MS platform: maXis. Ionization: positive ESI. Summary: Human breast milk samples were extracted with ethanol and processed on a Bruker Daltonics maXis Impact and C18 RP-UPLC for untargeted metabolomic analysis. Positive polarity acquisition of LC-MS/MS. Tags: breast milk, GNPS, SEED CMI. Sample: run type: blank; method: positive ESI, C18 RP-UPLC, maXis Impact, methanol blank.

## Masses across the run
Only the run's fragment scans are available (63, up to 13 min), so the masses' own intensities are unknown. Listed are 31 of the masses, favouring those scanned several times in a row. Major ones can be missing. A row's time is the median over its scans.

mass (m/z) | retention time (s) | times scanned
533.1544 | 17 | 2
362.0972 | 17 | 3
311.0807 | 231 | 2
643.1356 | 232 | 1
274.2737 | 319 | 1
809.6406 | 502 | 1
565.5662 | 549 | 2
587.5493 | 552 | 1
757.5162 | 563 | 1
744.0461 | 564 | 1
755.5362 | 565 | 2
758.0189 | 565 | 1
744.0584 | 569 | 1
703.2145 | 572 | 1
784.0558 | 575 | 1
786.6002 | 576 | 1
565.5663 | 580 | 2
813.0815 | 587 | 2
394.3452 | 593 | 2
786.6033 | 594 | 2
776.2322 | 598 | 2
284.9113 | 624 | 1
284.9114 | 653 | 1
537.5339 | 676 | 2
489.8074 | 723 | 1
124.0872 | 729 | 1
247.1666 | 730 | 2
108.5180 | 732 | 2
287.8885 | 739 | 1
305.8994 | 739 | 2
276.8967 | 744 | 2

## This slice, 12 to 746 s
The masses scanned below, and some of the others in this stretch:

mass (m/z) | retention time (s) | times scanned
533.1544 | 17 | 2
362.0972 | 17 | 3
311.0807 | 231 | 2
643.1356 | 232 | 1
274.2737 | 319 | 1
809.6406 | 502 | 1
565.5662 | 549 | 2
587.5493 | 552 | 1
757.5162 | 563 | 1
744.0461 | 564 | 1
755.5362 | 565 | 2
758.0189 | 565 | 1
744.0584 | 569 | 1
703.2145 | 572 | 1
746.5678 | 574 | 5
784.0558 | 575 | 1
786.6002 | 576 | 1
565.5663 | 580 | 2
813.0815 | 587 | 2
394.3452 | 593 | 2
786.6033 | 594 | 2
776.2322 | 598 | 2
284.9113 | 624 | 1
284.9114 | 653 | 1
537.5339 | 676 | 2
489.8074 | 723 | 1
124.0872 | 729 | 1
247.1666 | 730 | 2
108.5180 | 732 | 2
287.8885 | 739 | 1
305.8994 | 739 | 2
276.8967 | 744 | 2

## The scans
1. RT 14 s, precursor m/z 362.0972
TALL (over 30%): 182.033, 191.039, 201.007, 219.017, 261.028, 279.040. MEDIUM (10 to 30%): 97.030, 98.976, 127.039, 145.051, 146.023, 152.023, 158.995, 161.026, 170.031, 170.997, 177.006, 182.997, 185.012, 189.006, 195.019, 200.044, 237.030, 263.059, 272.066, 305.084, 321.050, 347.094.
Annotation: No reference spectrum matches. No confident formula. Mass differences fit C6H10O5 to 200.044, C6H12O6 to 182.033. Fragments with one fitting formula: 127.039 C6H7O3+.

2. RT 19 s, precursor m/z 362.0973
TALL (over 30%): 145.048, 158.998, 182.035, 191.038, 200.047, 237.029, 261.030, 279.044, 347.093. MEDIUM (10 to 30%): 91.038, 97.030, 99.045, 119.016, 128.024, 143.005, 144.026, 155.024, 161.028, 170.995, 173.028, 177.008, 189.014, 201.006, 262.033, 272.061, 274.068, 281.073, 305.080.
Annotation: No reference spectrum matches. No confident formula. Mass differences fit C6H12O6 to 182.035. Fragments with one fitting formula: 99.045 C5H7O2+, 91.038 C3H7O3+.

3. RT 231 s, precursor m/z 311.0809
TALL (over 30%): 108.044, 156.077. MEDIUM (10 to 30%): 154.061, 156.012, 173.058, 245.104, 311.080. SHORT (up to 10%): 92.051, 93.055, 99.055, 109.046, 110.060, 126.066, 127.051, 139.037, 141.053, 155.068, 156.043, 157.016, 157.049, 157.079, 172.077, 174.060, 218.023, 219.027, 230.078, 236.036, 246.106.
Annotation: Likely Sulfadimethoxine, COc1cc(NS(=O)(=O)c2ccc(N)cc2)nc(OC)n1 (C12H14N4O4S, [M+H]+). Confidence 0.79. Likely class: Benzene and substituted derivatives.
Ranked candidates for C12H14N4O4S [M+H]+: Sulfadimethoxine, COc1cc(NS(=O)(=O)c2ccc(N)cc2)nc(OC)n1: 79%; sulphamoprine, COc1cc(OC)nc(NS(=O)(=O)c2ccc(N)cc2)n1: 9%; Sulfadoxine, COc1ncnc(NS(=O)(=O)c2ccc(N)cc2)c1OC: 5%; none of these: 7%
Peak assignments: 311.080 C12H15N4O4S+ (precursor); 245.104 C12H13N4O2+ loss of H2O2S; 218.023 C6H8N3O4S+ loss of C6H7N; 173.058 C9H7N3O+•; 156.077 C6H10N3O2+ loss of C6H5NO2S; 156.012 C6H6NO2S+ loss of C6H9N3O2; 154.061 C6H8N3O2+ loss of C6H7NO2S; 127.051 C5H7N2O2+ loss of C7H8N2O2S; 108.044 C6H6NO+

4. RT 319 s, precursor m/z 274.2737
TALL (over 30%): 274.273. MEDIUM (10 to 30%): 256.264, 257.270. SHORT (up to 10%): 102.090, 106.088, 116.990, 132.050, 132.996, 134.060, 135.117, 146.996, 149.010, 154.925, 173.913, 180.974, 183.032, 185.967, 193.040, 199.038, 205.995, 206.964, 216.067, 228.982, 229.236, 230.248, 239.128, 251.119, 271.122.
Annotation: The ion is C16H36NO2+.

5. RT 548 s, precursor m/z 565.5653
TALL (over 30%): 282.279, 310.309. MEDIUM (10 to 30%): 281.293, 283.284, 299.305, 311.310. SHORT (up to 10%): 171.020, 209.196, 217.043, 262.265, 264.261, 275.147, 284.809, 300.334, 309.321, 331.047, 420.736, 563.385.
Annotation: [M+H]+ of C36H72N2O2; probably N-[2-(hexadecanoylamino)ethyl]octadecanamide, CCCCCCCCCCCCCCCCCC(=O)NCCNC(=O)CCCCCCCCCCCCCCC or a near isomer. Confidence 0.74. Likely class: Fatty Acyls. This scan alone may not settle the call.
Peak assignments: 310.309 C20H40NO+; 299.305 C18H39N2O+; 282.279 C18H36NO+

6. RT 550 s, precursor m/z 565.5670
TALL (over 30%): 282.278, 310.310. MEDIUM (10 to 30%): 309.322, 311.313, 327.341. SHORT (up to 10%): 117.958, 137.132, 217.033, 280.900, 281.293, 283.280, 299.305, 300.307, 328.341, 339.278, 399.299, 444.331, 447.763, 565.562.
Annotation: [M+H]+ of C36H72N2O2; probably N-[2-(hexadecanoylamino)ethyl]octadecanamide, CCCCCCCCCCCCCCCCCC(=O)NCCNC(=O)CCCCCCCCCCCCCCC or a near isomer. Confidence 0.74. Likely class: Fatty Acyls. This scan alone may not settle the call.
Peak assignments: 565.562 C36H73N2O2+ (precursor); 310.310 C20H40NO+; 299.305 C18H39N2O+; 282.278 C18H36NO+

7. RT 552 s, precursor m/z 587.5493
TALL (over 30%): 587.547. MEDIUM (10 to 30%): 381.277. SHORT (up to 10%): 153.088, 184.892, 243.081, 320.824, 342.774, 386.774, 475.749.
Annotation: Elutes with scan 5, and together they fit one molecule, C36H72N2O2, as [M+H]+ there and [M+Na]+ here. That would make the ion C36H72N2NaO2+.

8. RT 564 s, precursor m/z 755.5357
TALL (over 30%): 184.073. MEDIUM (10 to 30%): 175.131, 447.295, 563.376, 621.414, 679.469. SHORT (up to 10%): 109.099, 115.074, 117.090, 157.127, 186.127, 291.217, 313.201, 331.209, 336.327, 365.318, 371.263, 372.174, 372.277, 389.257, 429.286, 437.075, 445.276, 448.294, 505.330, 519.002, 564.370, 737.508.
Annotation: Best ion formula, uncertain: C41H76N2O8P+. This scan alone may not settle the call. Confidence 0.72.
Peak assignments: 679.469 C39H68O7P+ loss of C2H8N2O; 505.330 C26H50O7P+; 336.327 C22H42NO+; 313.201 C17H29O5+; 291.217 C15H31O5+; 186.127 C13H16N+; 184.073 C5H15NO4P+

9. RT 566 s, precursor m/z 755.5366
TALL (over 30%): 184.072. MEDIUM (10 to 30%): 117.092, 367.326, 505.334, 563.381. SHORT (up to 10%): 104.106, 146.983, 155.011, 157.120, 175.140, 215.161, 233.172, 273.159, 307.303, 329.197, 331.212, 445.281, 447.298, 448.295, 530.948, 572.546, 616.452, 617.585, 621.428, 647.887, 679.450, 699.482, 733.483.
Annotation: Best ion formula, uncertain: C41H76N2O8P+. This scan alone may not settle the call. Confidence 0.73.
Peak assignments: 621.428 C36H62O6P+ loss of C5H14N2O2; 563.381 C28H56N2O7P+ loss of C13H20O; 447.298 C22H44N2O5P+; 273.159 C16H21N2O2+; 155.011 C3H8O5P+; 146.983 C4H4O4P+; 117.092 C6H13O2+; 104.106 C5H14NO+

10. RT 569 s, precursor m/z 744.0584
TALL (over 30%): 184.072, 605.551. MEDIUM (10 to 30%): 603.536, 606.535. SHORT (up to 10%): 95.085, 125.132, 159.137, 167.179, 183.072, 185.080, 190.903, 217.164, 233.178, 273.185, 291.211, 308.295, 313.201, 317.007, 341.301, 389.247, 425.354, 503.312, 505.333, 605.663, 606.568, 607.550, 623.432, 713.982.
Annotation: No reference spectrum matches. No confident formula. Fragments with one fitting formula: 167.179 C12H23+, 125.132 C9H17+, 95.085 C7H11+.

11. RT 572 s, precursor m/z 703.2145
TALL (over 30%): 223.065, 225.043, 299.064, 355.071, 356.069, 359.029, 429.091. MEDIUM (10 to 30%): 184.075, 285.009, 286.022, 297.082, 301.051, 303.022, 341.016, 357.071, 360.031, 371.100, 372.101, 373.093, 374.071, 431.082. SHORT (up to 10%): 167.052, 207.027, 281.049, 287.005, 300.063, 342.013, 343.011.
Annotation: Reads as siloxane background ion. Confidence 0.95.

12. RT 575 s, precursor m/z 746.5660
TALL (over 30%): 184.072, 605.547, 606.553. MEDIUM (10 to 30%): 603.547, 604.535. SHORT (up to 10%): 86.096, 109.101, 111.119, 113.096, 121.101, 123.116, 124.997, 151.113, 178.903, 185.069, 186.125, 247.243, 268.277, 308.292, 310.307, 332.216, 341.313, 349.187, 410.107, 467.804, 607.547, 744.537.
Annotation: Best ion formula, uncertain: C41H81NO8P+. Confidence 0.88. Likely class: Glycerophospholipids.
Peak assignments: 605.547 C39H73O4+ loss of C2H8NO4P; 603.547 C36H76O4P+ loss of C5H5NO4; 247.243 C18H31+; 121.101 C9H13+; 113.096 C7H13O+; 109.101 C8H13+; 86.096 C5H12N+

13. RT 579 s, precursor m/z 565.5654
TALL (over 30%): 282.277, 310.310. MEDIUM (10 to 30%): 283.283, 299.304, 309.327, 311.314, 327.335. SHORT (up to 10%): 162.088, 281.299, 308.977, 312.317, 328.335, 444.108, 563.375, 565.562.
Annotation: The ion is C36H73N2O2+. This scan alone may not settle the call.

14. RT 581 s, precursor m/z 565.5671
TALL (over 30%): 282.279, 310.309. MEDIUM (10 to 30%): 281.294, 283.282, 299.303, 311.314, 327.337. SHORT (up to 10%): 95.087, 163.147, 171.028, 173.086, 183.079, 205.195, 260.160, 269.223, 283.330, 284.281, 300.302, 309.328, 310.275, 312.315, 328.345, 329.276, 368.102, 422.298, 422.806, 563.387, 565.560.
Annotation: [M+H]+ of C36H72N2O2; probably N-[2-(hexadecanoylamino)ethyl]octadecanamide, CCCCCCCCCCCCCCCCCC(=O)NCCNC(=O)CCCCCCCCCCCCCCC or a near isomer. Confidence 0.72.
Peak assignments: 565.560 C36H73N2O2+ (precursor); 327.337 C20H43N2O+; 310.309 C20H40NO+; 309.328 C20H41N2+; 282.279 C18H36NO+; 281.294 C18H37N2+

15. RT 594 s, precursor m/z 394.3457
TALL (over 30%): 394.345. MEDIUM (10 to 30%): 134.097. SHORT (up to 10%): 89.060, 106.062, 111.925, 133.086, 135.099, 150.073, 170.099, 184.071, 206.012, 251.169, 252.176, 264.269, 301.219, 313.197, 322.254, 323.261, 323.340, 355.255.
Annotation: Likely formula C28H43N ([M+H]+, ion C28H44N+). Confidence 0.76. Likely class: Benzene and substituted derivatives. This scan alone may not settle the call.
Peak assignments: 394.345 C28H44N+ (precursor); 323.261 C23H33N+•; 322.254 C23H32N+ loss of C5H12; 264.269 C18H34N+ loss of C10H10; 134.097 C9H12N+

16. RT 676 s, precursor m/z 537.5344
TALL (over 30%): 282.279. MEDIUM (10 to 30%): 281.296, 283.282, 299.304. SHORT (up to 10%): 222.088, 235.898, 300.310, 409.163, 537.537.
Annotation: Tentatively N-[2-(hexadecanoylamino)ethyl]hexadecanamide, CCCCCCCCCCCCCCCC(=O)NCCNC(=O)CCCCCCCCCCCCCCC or a related isomer (C34H68N2O2, [M+H]+). This scan alone may not settle the call. Confidence 0.70.
Peak assignments: 537.537 C34H69N2O2+ (precursor); 282.279 C18H36NO+; 281.296 C18H37N2+

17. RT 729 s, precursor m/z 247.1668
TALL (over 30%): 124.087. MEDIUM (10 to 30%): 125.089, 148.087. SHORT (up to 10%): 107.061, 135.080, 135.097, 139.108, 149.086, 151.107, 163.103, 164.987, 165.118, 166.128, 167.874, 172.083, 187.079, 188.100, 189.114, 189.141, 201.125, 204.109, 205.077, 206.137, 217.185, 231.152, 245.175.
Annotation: The ion is C12H19N6+. This scan alone may not settle the call. Confidence 0.96.
Peak assignments: 148.087 C8H10N3+ loss of C4H9N3; 124.087 C6H10N3+ loss of C6H9N3; 107.061 C6H7N2+ loss of C6H12N4

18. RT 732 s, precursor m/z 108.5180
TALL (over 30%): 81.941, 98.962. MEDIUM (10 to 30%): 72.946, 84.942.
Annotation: Reads as inorganic or metal-containing ion. Confidence 0.80.

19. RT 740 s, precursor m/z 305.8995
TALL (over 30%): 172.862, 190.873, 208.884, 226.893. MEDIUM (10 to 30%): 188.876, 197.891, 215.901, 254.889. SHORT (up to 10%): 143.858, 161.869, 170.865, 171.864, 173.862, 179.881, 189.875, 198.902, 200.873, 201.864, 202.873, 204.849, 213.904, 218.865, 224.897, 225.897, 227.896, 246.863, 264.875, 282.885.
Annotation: Reads as inorganic or metal-containing ion. Confidence 0.80.

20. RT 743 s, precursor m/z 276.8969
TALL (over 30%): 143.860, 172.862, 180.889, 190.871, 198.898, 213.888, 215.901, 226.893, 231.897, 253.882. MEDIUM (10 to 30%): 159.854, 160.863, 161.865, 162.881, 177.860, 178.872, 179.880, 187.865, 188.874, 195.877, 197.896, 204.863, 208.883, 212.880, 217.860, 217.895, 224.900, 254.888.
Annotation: Reads as inorganic or metal-containing ion. Confidence 0.80.

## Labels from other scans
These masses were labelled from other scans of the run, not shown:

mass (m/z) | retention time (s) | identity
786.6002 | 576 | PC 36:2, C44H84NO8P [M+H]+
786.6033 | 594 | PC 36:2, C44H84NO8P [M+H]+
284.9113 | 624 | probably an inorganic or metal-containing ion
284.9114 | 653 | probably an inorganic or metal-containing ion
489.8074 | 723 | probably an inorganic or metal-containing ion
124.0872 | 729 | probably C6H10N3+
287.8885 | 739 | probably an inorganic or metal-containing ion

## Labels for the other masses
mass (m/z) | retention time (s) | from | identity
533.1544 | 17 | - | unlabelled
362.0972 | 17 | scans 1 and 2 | unlabelled
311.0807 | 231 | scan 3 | likely Sulfadimethoxine, C12H14N4O4S [M+H]+, often an added standard
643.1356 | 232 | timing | probably [2M+Na]+ of the molecule that gives 311.0807 (likely Sulfadimethoxine), often an added standard
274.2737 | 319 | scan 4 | probably C16H36NO2+
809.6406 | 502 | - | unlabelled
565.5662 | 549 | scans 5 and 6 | likely N-[2-(hexadecanoylamino)ethyl]octadecanamide or an isomer, C36H72N2O2 [M+H]+, usually a lab contaminant
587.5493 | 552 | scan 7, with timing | probably [M+Na]+ of the molecule that gives 565.5662 (likely N-[2-(hexadecanoylamino)ethyl]octadecanamide or an isomer), usually a lab contaminant
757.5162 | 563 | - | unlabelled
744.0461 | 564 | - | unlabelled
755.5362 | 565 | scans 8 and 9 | tentatively C41H76N2O8P+
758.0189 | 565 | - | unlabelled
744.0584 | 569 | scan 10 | unlabelled
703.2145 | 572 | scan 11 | probably a siloxane background ion
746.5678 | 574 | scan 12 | tentatively C41H81NO8P+
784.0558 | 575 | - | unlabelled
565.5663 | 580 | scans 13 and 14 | likely N-[2-(hexadecanoylamino)ethyl]octadecanamide or an isomer, C36H72N2O2 [M+H]+, usually a lab contaminant
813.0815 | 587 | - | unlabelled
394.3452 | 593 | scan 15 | probably C28H43N [M+H]+
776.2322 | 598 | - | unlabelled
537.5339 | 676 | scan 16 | tentatively N-[2-(hexadecanoylamino)ethyl]hexadecanamide or an isomer, C34H68N2O2 [M+H]+, usually a lab contaminant
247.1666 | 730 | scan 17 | probably C12H19N6+
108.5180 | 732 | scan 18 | probably an inorganic or metal-containing ion
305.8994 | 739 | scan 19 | probably an inorganic or metal-containing ion
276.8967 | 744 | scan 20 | probably an inorganic or metal-containing ion

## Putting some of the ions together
- At 231 s, 2 masses probably come from one molecule, likely Sulfadimethoxine (C12H14N4O4S), often an added standard: 311.0807 [M+H]+ and 643.1356 [2M+Na]+.
- At 549 s, 2 masses probably come from one molecule, likely N-[2-(hexadecanoylamino)ethyl]octadecanamide or an isomer (C36H72N2O2), usually a lab contaminant: 565.5662 [M+H]+ and 587.5493 [M+Na]+.